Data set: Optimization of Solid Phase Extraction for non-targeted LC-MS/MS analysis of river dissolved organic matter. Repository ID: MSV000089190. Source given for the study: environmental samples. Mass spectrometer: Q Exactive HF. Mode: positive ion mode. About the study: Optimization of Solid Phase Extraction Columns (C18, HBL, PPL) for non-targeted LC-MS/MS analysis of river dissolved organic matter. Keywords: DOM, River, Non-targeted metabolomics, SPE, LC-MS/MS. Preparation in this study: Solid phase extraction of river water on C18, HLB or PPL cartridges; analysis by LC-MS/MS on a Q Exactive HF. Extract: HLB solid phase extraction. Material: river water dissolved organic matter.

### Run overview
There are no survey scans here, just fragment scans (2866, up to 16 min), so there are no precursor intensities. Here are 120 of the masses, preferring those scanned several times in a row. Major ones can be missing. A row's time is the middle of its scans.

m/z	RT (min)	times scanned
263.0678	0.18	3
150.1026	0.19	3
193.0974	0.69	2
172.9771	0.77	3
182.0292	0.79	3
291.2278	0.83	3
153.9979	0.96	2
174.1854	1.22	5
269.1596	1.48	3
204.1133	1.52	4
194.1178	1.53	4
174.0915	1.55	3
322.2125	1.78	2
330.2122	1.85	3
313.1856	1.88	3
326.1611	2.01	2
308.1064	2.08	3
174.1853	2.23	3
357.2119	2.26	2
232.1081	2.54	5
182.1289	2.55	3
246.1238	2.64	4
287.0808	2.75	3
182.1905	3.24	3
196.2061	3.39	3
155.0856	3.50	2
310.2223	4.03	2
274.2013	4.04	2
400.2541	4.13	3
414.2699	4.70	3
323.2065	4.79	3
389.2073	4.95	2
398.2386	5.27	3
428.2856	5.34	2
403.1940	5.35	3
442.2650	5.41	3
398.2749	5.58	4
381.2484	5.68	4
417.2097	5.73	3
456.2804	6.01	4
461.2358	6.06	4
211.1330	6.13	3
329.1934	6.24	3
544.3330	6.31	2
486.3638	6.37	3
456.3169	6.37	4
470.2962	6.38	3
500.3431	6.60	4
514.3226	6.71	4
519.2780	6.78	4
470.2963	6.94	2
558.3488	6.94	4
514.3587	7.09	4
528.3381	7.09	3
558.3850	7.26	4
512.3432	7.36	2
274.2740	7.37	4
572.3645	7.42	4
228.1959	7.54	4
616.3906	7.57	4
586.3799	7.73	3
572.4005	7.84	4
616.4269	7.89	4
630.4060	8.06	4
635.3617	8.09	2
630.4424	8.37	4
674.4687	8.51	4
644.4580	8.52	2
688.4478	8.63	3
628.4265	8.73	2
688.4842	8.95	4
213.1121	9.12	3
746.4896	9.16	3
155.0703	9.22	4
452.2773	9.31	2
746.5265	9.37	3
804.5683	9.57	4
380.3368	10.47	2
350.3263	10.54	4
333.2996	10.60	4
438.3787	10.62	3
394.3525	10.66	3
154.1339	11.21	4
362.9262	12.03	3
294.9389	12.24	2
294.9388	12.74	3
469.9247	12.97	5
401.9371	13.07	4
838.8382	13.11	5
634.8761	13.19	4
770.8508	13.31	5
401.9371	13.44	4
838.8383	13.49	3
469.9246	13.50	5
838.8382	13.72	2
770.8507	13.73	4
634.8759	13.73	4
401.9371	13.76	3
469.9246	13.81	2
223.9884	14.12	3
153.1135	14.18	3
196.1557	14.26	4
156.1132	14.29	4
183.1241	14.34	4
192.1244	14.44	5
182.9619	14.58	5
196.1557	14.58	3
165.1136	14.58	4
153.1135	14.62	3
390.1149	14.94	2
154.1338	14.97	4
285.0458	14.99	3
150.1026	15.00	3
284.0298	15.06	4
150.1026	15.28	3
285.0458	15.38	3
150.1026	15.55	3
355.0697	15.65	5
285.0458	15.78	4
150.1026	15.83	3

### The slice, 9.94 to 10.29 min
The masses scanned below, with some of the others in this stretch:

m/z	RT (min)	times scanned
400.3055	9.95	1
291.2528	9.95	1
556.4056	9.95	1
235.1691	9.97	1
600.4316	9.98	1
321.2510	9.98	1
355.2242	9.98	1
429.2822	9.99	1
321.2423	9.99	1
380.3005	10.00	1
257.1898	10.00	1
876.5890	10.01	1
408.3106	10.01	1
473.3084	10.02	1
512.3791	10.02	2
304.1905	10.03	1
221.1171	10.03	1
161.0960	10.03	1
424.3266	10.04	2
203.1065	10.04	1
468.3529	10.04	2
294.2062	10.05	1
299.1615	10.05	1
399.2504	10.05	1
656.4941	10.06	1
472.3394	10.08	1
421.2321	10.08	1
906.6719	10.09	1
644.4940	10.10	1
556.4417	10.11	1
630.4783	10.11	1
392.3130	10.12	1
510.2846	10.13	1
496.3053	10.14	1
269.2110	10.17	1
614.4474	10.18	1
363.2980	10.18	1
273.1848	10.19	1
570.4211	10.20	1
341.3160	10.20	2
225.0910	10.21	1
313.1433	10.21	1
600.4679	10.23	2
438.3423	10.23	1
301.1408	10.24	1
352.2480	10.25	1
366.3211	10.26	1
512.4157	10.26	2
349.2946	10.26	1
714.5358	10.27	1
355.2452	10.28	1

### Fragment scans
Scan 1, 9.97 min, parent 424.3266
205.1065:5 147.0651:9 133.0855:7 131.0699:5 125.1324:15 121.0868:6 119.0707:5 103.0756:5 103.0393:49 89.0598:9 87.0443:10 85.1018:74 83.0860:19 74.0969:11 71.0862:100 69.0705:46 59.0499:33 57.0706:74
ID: Ion C21H46NO7+, likely [M+NH4]+ of C21H42O7; structure open.
Peak formulas, by exact mass:
205.1065 = C9H17O5+
147.0651 = C6H11O4+
133.0855 = C6H13O3+
131.0699 = C6H11O3+
125.1324 = C9H17+
121.0868 = C5H13O3+
119.0707 = C5H11O3+
103.0756 = C5H11O2+
103.0393 = C4H7O3+
89.0598 = C4H9O2+
87.0443 = C4H7O2+
85.1018 = C6H13+
83.0860 = C6H11+
71.0862 = C5H11+
69.0705 = C5H9+
59.0499 = C3H7O+
57.0706 = C4H9+
Structure candidates for C21H42O7 [M+NH4]+, most likely first:
0.24 CCCCCCCCCCCOCCOCCOCCOCCOCC(=O)O
0.76 none of these

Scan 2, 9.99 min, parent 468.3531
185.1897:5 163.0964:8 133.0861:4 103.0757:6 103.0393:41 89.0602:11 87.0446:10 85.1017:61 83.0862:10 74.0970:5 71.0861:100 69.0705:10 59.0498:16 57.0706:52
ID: Ion C23H50NO8+, likely [M+NH4]+ of C23H46O8; structure open. Likely class: Carboxylic acids and derivatives.
Peak formulas, by exact mass:
185.1897 = C12H25O+
163.0964 = C7H15O4+
133.0861 = C6H13O3+
103.0757 = C5H11O2+
103.0393 = C4H7O3+
89.0602 = C4H9O2+
87.0446 = C4H7O2+
85.1017 = C6H13+
83.0862 = C6H11+
71.0861 = C5H11+
69.0705 = C5H9+
59.0498 = C3H7O+
57.0706 = C4H9+
Structure candidates for C23H46O8 [M+NH4]+, most likely first:
0.15 CCCCCCCCCCOCC(C)OCCOCCOCCOCCOCC(=O)O (in silico)
0.85 none of these

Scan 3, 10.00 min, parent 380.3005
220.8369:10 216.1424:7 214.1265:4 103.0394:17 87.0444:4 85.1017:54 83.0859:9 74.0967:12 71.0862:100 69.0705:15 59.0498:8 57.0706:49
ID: Ion C19H42NO6+, likely [M+NH4]+ of C19H38O6; structure open.
Peak formulas, by exact mass:
103.0394 = C4H7O3+
87.0444 = C4H7O2+
85.1017 = C6H13+
83.0859 = C6H11+
71.0862 = C5H11+
69.0705 = C5H9+
59.0498 = C3H7O+
57.0706 = C4H9+

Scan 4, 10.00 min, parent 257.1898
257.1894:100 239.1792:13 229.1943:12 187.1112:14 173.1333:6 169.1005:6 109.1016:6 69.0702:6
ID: Ion formula C18H25O+; adduct and structure open.
Peak formulas, by exact mass:
257.1894 = precursor
239.1792 = C18H23+ loss of H2O
187.1112 = C13H15O+ loss of C5H10
173.1333 = C13H17+ loss of C5H8O
169.1005 = C13H13+ loss of C5H12O
109.1016 = C8H13+ loss of C10H12O
69.0702 = C5H9+ loss of C13H16O

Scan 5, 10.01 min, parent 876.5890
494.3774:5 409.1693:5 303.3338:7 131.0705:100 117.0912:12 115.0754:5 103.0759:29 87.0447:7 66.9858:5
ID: Small ions: 131.0705 C6H11O3+, 117.0912 C6H13O2+, 115.0754 C6H11O2+, 103.0759 C5H11O2+. Formula: undetermined. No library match.

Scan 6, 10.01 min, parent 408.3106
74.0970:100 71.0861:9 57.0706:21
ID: Ion formula C24H42NO4+; adduct and structure open.
Peak formulas, by exact mass:
74.0970 = C4H12N+
71.0861 = C5H11+
57.0706 = C4H9+

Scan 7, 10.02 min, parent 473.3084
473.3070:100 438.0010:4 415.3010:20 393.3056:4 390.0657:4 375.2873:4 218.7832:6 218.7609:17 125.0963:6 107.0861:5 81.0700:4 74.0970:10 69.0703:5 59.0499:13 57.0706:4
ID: Comes out with scan 2, and together they fit one molecule, C23H46O8, as [M+NH4]+ there and [M+Na]+ here. That would make the ion C23H46NaO8+.

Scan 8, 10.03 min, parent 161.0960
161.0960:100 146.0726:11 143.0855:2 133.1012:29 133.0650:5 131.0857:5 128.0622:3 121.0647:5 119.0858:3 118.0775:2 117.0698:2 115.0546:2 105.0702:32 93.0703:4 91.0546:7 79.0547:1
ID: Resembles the [M+H]+ spectrum of 4-Phenyl-3-buten-2-one (CC(=O)C=Cc1ccccc1, m/z 147.0804); the precursor differs by +CH2. (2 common, 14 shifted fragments) That gives C11H12O ([M+H]+). Reads as one more CH2 (methylated form or homolog). Treat the relationship as a lead only.
Peak formulas, by exact mass:
161.0960 = precursor
146.0726 = C10H10O+•
143.0855 = C11H11+ loss of H2O
133.1012 = C10H13+ loss of CO
131.0857 = C10H11+ loss of CH2O
121.0647 = C8H9O+ loss of C3H4
119.0858 = C9H11+ loss of C2H2O
117.0698 = C9H9+ loss of C2H4O
115.0546 = C9H7+ loss of C2H6O
105.0702 = C8H9+ loss of C3H4O
93.0703 = C7H9+ loss of C4H4O
91.0546 = C7H7+ loss of C4H6O
79.0547 = C6H7+ loss of C5H6O

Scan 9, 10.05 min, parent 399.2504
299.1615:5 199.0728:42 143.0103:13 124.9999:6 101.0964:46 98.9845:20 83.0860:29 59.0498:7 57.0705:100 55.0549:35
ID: [M+H]+, C18H39O7P, CCCCOCCOP(=O)(OCCOCCCC)OCCOCCCC, Tri(butoxyethyl)phosphate [level 2]. Belongs to Organic phosphoric acids and derivatives.
Peak formulas, by exact mass:
299.1615 = C12H28O6P+ loss of C6H12O
199.0728 = C6H16O5P+
143.0103 = C2H8O5P+
124.9999 = C2H6O4P+
101.0964 = C6H13O+
98.9845 = H4O4P+
83.0860 = C6H11+
59.0498 = C3H7O+
57.0705 = C4H9+
55.0549 = C4H7+

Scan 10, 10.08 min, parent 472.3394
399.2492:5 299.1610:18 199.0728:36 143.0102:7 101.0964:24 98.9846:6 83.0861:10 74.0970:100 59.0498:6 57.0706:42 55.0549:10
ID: Small ions: 101.0964 C6H13O+, 74.0970 C4H12N+. Formula: undetermined. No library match.

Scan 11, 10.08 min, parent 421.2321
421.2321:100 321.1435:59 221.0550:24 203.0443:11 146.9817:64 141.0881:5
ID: Elutes with scan 9, and the two masses fit one molecule, C18H39O7P, as [M+H]+ there and [M+Na]+ here. The ion is then C18H39NaO7P+.
Peak formulas, by exact mass:
421.2321 = precursor
321.1435 = C12H27NaO6P+ loss of C6H12O
221.0550 = C6H15NaO5P+
203.0443 = C6H13NaO4P+
146.9817 = C2H5NaO4P+
141.0881 = C6H14NaO2+
Structure candidates for C18H39O7P [M+Na]+, most likely first:
0.17 Tri(butoxyethyl)phosphate, CCCCOCCOP(=O)(OCCOCCCC)OCCOCCCC
0.83 none of these

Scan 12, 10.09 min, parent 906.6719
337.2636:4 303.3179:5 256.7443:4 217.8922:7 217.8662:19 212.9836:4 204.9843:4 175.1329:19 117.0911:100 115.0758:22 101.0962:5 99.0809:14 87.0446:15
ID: [M+NH4]+ of C45H92O16, probably CC(O)COC(C)COC(C)COC(C)COC(C)COC(C)COC(C)COC(C)COC(C)COC(C)COC(C)COC(C)COC(C)COC(C)COC(C)CO. Likely class: Organooxygen compounds.
Peak formulas, by exact mass:
175.1329 = C9H19O3+
117.0911 = C6H13O2+
115.0758 = C6H11O2+
101.0962 = C6H13O+
99.0809 = C6H11O+
87.0446 = C4H7O2+
Structure candidates for C45H92O16 [M+NH4]+, most likely first:
0.74 CC(O)COC(C)COC(C)COC(C)COC(C)COC(C)COC(C)COC(C)COC(C)COC(C)COC(C)COC(C)COC(C)COC(C)COC(C)CO
0.26 none of these

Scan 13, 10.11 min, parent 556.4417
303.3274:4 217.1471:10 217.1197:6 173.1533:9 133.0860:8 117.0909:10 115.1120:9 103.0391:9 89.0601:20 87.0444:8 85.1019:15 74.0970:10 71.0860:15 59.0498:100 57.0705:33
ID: Ion C28H62NO9+, likely [M+NH4]+ of C28H58O9; structure open. Likely class: Organooxygen compounds.
Peak formulas, by exact mass:
217.1471 = C14H19NO+•
173.1533 = C10H21O2+
133.0860 = C6H13O3+
117.0909 = C6H13O2+
115.1120 = C7H15O+
103.0391 = C4H7O3+
89.0601 = C4H9O2+
87.0444 = C4H7O2+
85.1019 = C6H13+
71.0860 = C5H11+
59.0498 = C3H7O+
57.0705 = C4H9+
Structure candidates for C28H58O9 [M+NH4]+, most likely first:
0.49 CCCCOCC(C)OCC(C)OCC(C)OCC(C)OCC(C)OCC(C)OCC(C)OCC(C)O
0.08 CCCCOC(C)COC(C)COC(C)COC(C)COC(C)COC(C)COC(C)COC(C)CO
0.43 none of these

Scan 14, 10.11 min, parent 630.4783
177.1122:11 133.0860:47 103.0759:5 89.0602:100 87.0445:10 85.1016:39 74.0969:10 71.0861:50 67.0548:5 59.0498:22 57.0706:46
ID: Tentatively CCCCCCCCCCCOCCOCCOCCOCCOCCOCCOCCOCCOCCOCCO or a related isomer (C31H64O11, [M+NH4]+). Likely class: Organooxygen compounds.
Peak formulas, by exact mass:
177.1122 = C8H17O4+
133.0860 = C6H13O3+
103.0759 = C5H11O2+
89.0602 = C4H9O2+
87.0445 = C4H7O2+
85.1016 = C6H13+
71.0861 = C5H11+
67.0548 = C5H7+
59.0498 = C3H7O+
57.0706 = C4H9+

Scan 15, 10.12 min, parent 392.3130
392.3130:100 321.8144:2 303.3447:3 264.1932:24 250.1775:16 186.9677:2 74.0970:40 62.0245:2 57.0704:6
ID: Ion formula C22H43NNaO3+; adduct and structure open. This ion alone may not settle the call.
Peak formulas, by exact mass:
392.3130 = precursor
264.1932 = C14H27NNaO2+ loss of C8H16O
250.1775 = C13H25NNaO2+ loss of C9H18O
74.0970 = C4H12N+
62.0245 = CH4NO2+
57.0704 = C4H9+

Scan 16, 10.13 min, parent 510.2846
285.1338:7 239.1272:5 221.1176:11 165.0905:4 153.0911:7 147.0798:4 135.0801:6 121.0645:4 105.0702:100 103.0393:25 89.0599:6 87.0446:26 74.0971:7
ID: Small ions: 153.0911 C9H13O2+, 105.0702 C8H9+, 103.0393 C4H7O3+, 89.0599 C4H9O2+, 87.0446 C4H7O2+. Formula: undetermined. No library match.

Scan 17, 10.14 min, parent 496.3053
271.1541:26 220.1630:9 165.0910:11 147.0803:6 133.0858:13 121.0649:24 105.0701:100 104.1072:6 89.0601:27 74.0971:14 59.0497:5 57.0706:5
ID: Small ions: 147.0803 C10H11O+, 133.0858 C6H13O3+, 121.0649 C8H9O+, 105.0701 C8H9+, 104.1072 C5H14NO+, 89.0601 C4H9O2+. Formula: undetermined. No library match.

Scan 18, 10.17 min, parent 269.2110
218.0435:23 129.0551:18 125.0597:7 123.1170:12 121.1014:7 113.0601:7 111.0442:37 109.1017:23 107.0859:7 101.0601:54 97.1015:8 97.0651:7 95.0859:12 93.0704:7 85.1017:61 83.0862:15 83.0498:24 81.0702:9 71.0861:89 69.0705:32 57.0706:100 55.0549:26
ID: Ion formula C16H29O3+; adduct and structure open.
Peak formulas, by exact mass:
129.0551 = C6H9O3+ loss of C10H20
125.0597 = C7H9O2+ loss of C9H20O
123.1170 = C9H15+ loss of C7H14O3
121.1014 = C9H13+ loss of C7H16O3
113.0601 = C6H9O2+ loss of C10H20O
111.0442 = C6H7O2+ loss of C10H22O
109.1017 = C8H13+ loss of C8H16O3
107.0859 = C8H11+ loss of C8H18O3
101.0601 = C5H9O2+ loss of C11H20O
97.1015 = C7H13+ loss of C9H16O3
97.0651 = C6H9O+ loss of C10H20O2
95.0859 = C7H11+ loss of C9H18O3
93.0704 = C7H9+ loss of C9H20O3
85.1017 = C6H13+ loss of C10H16O3
83.0862 = C6H11+ loss of C10H18O3
83.0498 = C5H7O+ loss of C11H22O2
81.0702 = C6H9+ loss of C10H20O3
71.0861 = C5H11+ loss of C11H18O3
69.0705 = C5H9+
57.0706 = C4H9+
55.0549 = C4H7+

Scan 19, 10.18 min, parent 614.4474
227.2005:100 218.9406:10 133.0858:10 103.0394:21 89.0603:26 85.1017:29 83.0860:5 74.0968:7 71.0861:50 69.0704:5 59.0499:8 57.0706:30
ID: Tentatively CCCCCCCCCCCC(=O)OCCOCCOCCOCCOCCOCCOCCOCCOCCO or a related isomer (C30H60O11, [M+NH4]+). Likely class: Fatty Acyls.
Peak formulas, by exact mass:
227.2005 = C14H27O2+
133.0858 = C6H13O3+
103.0394 = C4H7O3+
89.0603 = C4H9O2+
85.1017 = C6H13+
83.0860 = C6H11+
71.0861 = C5H11+
69.0704 = C5H9+
59.0499 = C3H7O+
57.0706 = C4H9+

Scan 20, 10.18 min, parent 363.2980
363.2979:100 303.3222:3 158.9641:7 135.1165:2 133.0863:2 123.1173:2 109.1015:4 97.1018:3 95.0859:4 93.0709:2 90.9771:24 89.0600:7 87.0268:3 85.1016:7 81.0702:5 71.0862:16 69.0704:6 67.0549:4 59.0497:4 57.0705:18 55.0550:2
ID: Ion C20H40N2NaO2+, likely [M+Na]+ of C20H40N2O2; structure open. This ion alone may not settle the call.
Peak formulas, by exact mass:
363.2979 = precursor
135.1165 = C10H15+
123.1173 = C9H15+
109.1015 = C8H13+
97.1018 = C7H13+
95.0859 = C7H11+
93.0709 = C7H9+
85.1016 = C6H13+
81.0702 = C6H9+
71.0862 = C5H11+
69.0704 = C5H9+
67.0549 = C5H7+
59.0497 = C3H7O+
57.0705 = C4H9+
55.0550 = C4H7+

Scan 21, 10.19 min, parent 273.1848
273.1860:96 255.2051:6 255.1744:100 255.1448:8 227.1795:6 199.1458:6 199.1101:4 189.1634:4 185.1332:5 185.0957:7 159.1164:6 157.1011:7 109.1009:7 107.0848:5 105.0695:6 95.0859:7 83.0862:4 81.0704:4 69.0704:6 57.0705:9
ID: Tentatively Galaxolidone, CC1COC(=O)c2cc3c(cc21)C(C)(C)C(C)C3(C)C or a related isomer (C18H24O2, [M+H]+).
Peak formulas, by exact mass:
273.1860 = precursor
255.1744 = C18H23O+ loss of H2O
227.1795 = C17H23+ loss of CH2O2
189.1634 = C14H21+ loss of C4H4O2
185.1332 = C14H17+ loss of C4H8O2
185.0957 = C13H13O+ loss of C5H12O
159.1164 = C12H15+ loss of C6H10O2
157.1011 = C12H13+ loss of C6H12O2
109.1009 = C8H13+ loss of C10H12O2
107.0848 = C8H11+ loss of C10H14O2
105.0695 = C8H9+ loss of C10H16O2
95.0859 = C7H11+ loss of C11H14O2
83.0862 = C6H11+ loss of C12H14O2
81.0704 = C6H9+ loss of C12H16O2
69.0704 = C5H9+
57.0705 = C4H9+
Structure candidates for C18H24O2 [M+H]+, most likely first:
0.31 Galaxolidone, CC1COC(=O)c2cc3c(cc21)C(C)(C)C(C)C3(C)C
0.10 CC(C=CC=CC=CC1=CCCCC1(C)C)=CC(=O)O
0.59 none of these

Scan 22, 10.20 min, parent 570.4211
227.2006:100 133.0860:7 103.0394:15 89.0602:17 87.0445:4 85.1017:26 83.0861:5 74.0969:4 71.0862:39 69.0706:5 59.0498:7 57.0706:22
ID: Likely CCCCCCCCCCCC(=O)OCCOCCOCCOCCOCCOCCOCCOCCO or a close isomer (C28H56O10, [M+NH4]+). Likely class: Fatty Acyls. This scan alone may not settle the call.
Peak formulas, by exact mass:
227.2006 = C14H27O2+
133.0860 = C6H13O3+
103.0394 = C4H7O3+
89.0602 = C4H9O2+
87.0445 = C4H7O2+
85.1017 = C6H13+
83.0861 = C6H11+
71.0862 = C5H11+
69.0706 = C5H9+
59.0498 = C3H7O+
57.0706 = C4H9+

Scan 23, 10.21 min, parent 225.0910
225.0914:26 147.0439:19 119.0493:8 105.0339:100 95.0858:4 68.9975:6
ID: Ion formula C15H13O2+; adduct and structure open.
Peak formulas, by exact mass:
225.0914 = precursor
147.0439 = C9H7O2+ loss of C6H6
119.0493 = C8H7O+ loss of C7H6O
105.0339 = C7H5O+ loss of C8H8O
68.9975 = C3HO2+ loss of C12H12

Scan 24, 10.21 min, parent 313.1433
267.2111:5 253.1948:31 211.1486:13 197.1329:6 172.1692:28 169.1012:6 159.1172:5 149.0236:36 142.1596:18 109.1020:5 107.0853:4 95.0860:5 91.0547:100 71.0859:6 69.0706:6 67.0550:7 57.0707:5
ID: Ion C19H21O4+, likely [M+H]+ of C19H20O4; structure open. Likely class: Benzene and substituted derivatives.
Peak formulas, by exact mass:
211.1486 = C16H19+ loss of C3H2O4
197.1329 = C15H17+ loss of C4H4O4
169.1012 = C13H13+ loss of C6H8O4
159.1172 = C12H15+ loss of C7H6O4
149.0236 = C8H5O3+ loss of C11H16O
109.1020 = C8H13+
107.0853 = C8H11+
95.0860 = C7H11+
91.0547 = C7H7+
71.0859 = C5H11+
69.0706 = C5H9+
67.0550 = C5H7+
57.0707 = C4H9+

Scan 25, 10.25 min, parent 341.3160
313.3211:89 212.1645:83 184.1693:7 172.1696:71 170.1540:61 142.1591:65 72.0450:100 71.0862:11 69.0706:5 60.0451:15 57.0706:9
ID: Appears at about the same time as scan 20, and together they fit one molecule, C20H40N2O2, as [M+Na]+ there and [M+H]+ here. The ion is then C20H41N2O2+.
Peak formulas, by exact mass:
313.3211 = C19H41N2O+ loss of CO
212.1645 = C12H22NO2+ loss of C8H19N
184.1693 = C11H22NO+ loss of C9H19NO
172.1696 = C10H22NO+ loss of C10H19NO
170.1540 = C10H20NO+ loss of C10H21NO
142.1591 = C9H20N+ loss of C11H21NO2
72.0450 = C3H6NO+
71.0862 = C5H11+
69.0706 = C5H9+
60.0451 = C2H6NO+
57.0706 = C4H9+

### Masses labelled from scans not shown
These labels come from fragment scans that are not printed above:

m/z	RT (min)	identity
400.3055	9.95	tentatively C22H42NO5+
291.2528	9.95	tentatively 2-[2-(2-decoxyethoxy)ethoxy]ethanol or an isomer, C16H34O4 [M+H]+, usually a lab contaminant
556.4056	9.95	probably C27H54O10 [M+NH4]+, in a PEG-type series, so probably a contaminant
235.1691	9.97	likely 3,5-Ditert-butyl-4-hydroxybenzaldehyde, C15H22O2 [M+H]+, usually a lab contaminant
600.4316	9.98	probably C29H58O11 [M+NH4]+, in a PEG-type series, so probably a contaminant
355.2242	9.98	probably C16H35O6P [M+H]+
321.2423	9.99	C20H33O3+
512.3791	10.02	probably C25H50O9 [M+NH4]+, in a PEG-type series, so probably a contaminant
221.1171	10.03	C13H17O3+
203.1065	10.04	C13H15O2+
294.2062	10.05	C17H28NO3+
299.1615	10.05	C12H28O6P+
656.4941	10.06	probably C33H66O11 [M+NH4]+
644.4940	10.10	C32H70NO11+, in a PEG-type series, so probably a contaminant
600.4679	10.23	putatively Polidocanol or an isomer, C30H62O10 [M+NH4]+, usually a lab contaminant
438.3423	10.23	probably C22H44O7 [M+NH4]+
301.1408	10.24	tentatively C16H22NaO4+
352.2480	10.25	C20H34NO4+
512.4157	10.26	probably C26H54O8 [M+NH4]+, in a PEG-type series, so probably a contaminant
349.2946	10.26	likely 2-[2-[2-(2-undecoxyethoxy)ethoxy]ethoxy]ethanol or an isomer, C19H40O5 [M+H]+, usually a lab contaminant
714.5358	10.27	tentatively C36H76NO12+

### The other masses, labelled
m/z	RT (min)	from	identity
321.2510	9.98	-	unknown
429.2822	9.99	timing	probably [M+Na]+ of the molecule that gives 424.3266 (C21H42O7), in a PEG-type series, so probably a contaminant
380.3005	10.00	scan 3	probably C19H38O6 [M+NH4]+, in a PEG-type series, so probably a contaminant
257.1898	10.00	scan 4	C18H25O+
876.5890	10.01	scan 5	unknown
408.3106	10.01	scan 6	C24H42NO4+
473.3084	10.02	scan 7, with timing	probably [M+Na]+ of the molecule that gives 468.3529 (C23H46O8), in a PEG-type series, so probably a contaminant
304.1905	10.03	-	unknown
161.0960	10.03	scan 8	probably C11H12O [M+H]+
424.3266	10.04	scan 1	probably C21H42O7 [M+NH4]+, in a PEG-type series, so probably a contaminant
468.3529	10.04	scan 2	probably C23H46O8 [M+NH4]+, in a PEG-type series, so probably a contaminant
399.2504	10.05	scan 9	putatively Tri(butoxyethyl)phosphate, C18H39O7P [M+H]+, usually a lab contaminant
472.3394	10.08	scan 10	unknown
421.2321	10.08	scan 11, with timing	probably [M+Na]+ of the molecule that gives 399.2504 (putatively Tri(butoxyethyl)phosphate), usually a lab contaminant
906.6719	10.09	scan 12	likely CC(O)COC(C)COC(C)COC(C)COC(C)COC(C)COC(C)COC(C)COC(C)COC(C)COC(C)COC(C)COC(C)COC(C)COC(C)CO, C45H92O16 [M+NH4]+, usually a lab contaminant
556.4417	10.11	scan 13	probably C28H58O9 [M+NH4]+, in a PEG-type series, so probably a contaminant
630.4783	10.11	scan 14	tentatively CCCCCCCCCCCOCCOCCOCCOCCOCCOCCOCCOCCOCCOCCO or an isomer, C31H64O11 [M+NH4]+, usually a lab contaminant
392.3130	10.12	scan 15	probably C22H43NNaO3+
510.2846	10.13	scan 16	unknown
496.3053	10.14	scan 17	unknown
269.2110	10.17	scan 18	C16H29O3+
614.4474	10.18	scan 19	tentatively CCCCCCCCCCCC(=O)OCCOCCOCCOCCOCCOCCOCCOCCOCCO or an isomer, C30H60O11 [M+NH4]+, usually a lab contaminant
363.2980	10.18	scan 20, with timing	probably [M+Na]+ of the molecule that gives 341.3160 (C20H40N2O2)
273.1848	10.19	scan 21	tentatively Galaxolidone or an isomer, C18H24O2 [M+H]+, usually a lab contaminant
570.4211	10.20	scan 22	likely CCCCCCCCCCCC(=O)OCCOCCOCCOCCOCCOCCOCCOCCO or an isomer, C28H56O10 [M+NH4]+, usually a lab contaminant
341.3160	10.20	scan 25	probably C20H40N2O2 [M+H]+
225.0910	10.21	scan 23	C15H13O2+
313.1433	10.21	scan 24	probably C19H20O4 [M+H]+
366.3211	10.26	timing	probably [M+NH4]+ of the molecule that gives 349.2946 (C19H40O5), usually a lab contaminant
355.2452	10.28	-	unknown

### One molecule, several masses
- At 10.04 min, 2 masses probably come from one molecule, C21H42O7, in a PEG-type series, so probably a contaminant: 424.3266 [M+NH4]+ and 429.2822 [M+Na]+.
- At 10.04 min, 2 masses probably come from one molecule, C23H46O8, in a PEG-type series, so probably a contaminant: 468.3529 [M+NH4]+ and 473.3084 [M+Na]+.
- At 10.05 min, 2 masses probably come from one molecule, putatively Tri(butoxyethyl)phosphate (C18H39O7P), usually a lab contaminant: 399.2504 [M+H]+ and 421.2321 [M+Na]+.
- At 10.20 min, 2 masses probably come from one molecule, C20H40N2O2: 341.3160 [M+H]+ and 363.2980 [M+Na]+.
- At 10.26 min, 2 masses probably come from one molecule, likely 2-[2-[2-(2-undecoxyethoxy)ethoxy]ethoxy]ethanol or an isomer (C19H40O5), usually a lab contaminant: 349.2946 [M+H]+ and 366.3211 [M+NH4]+.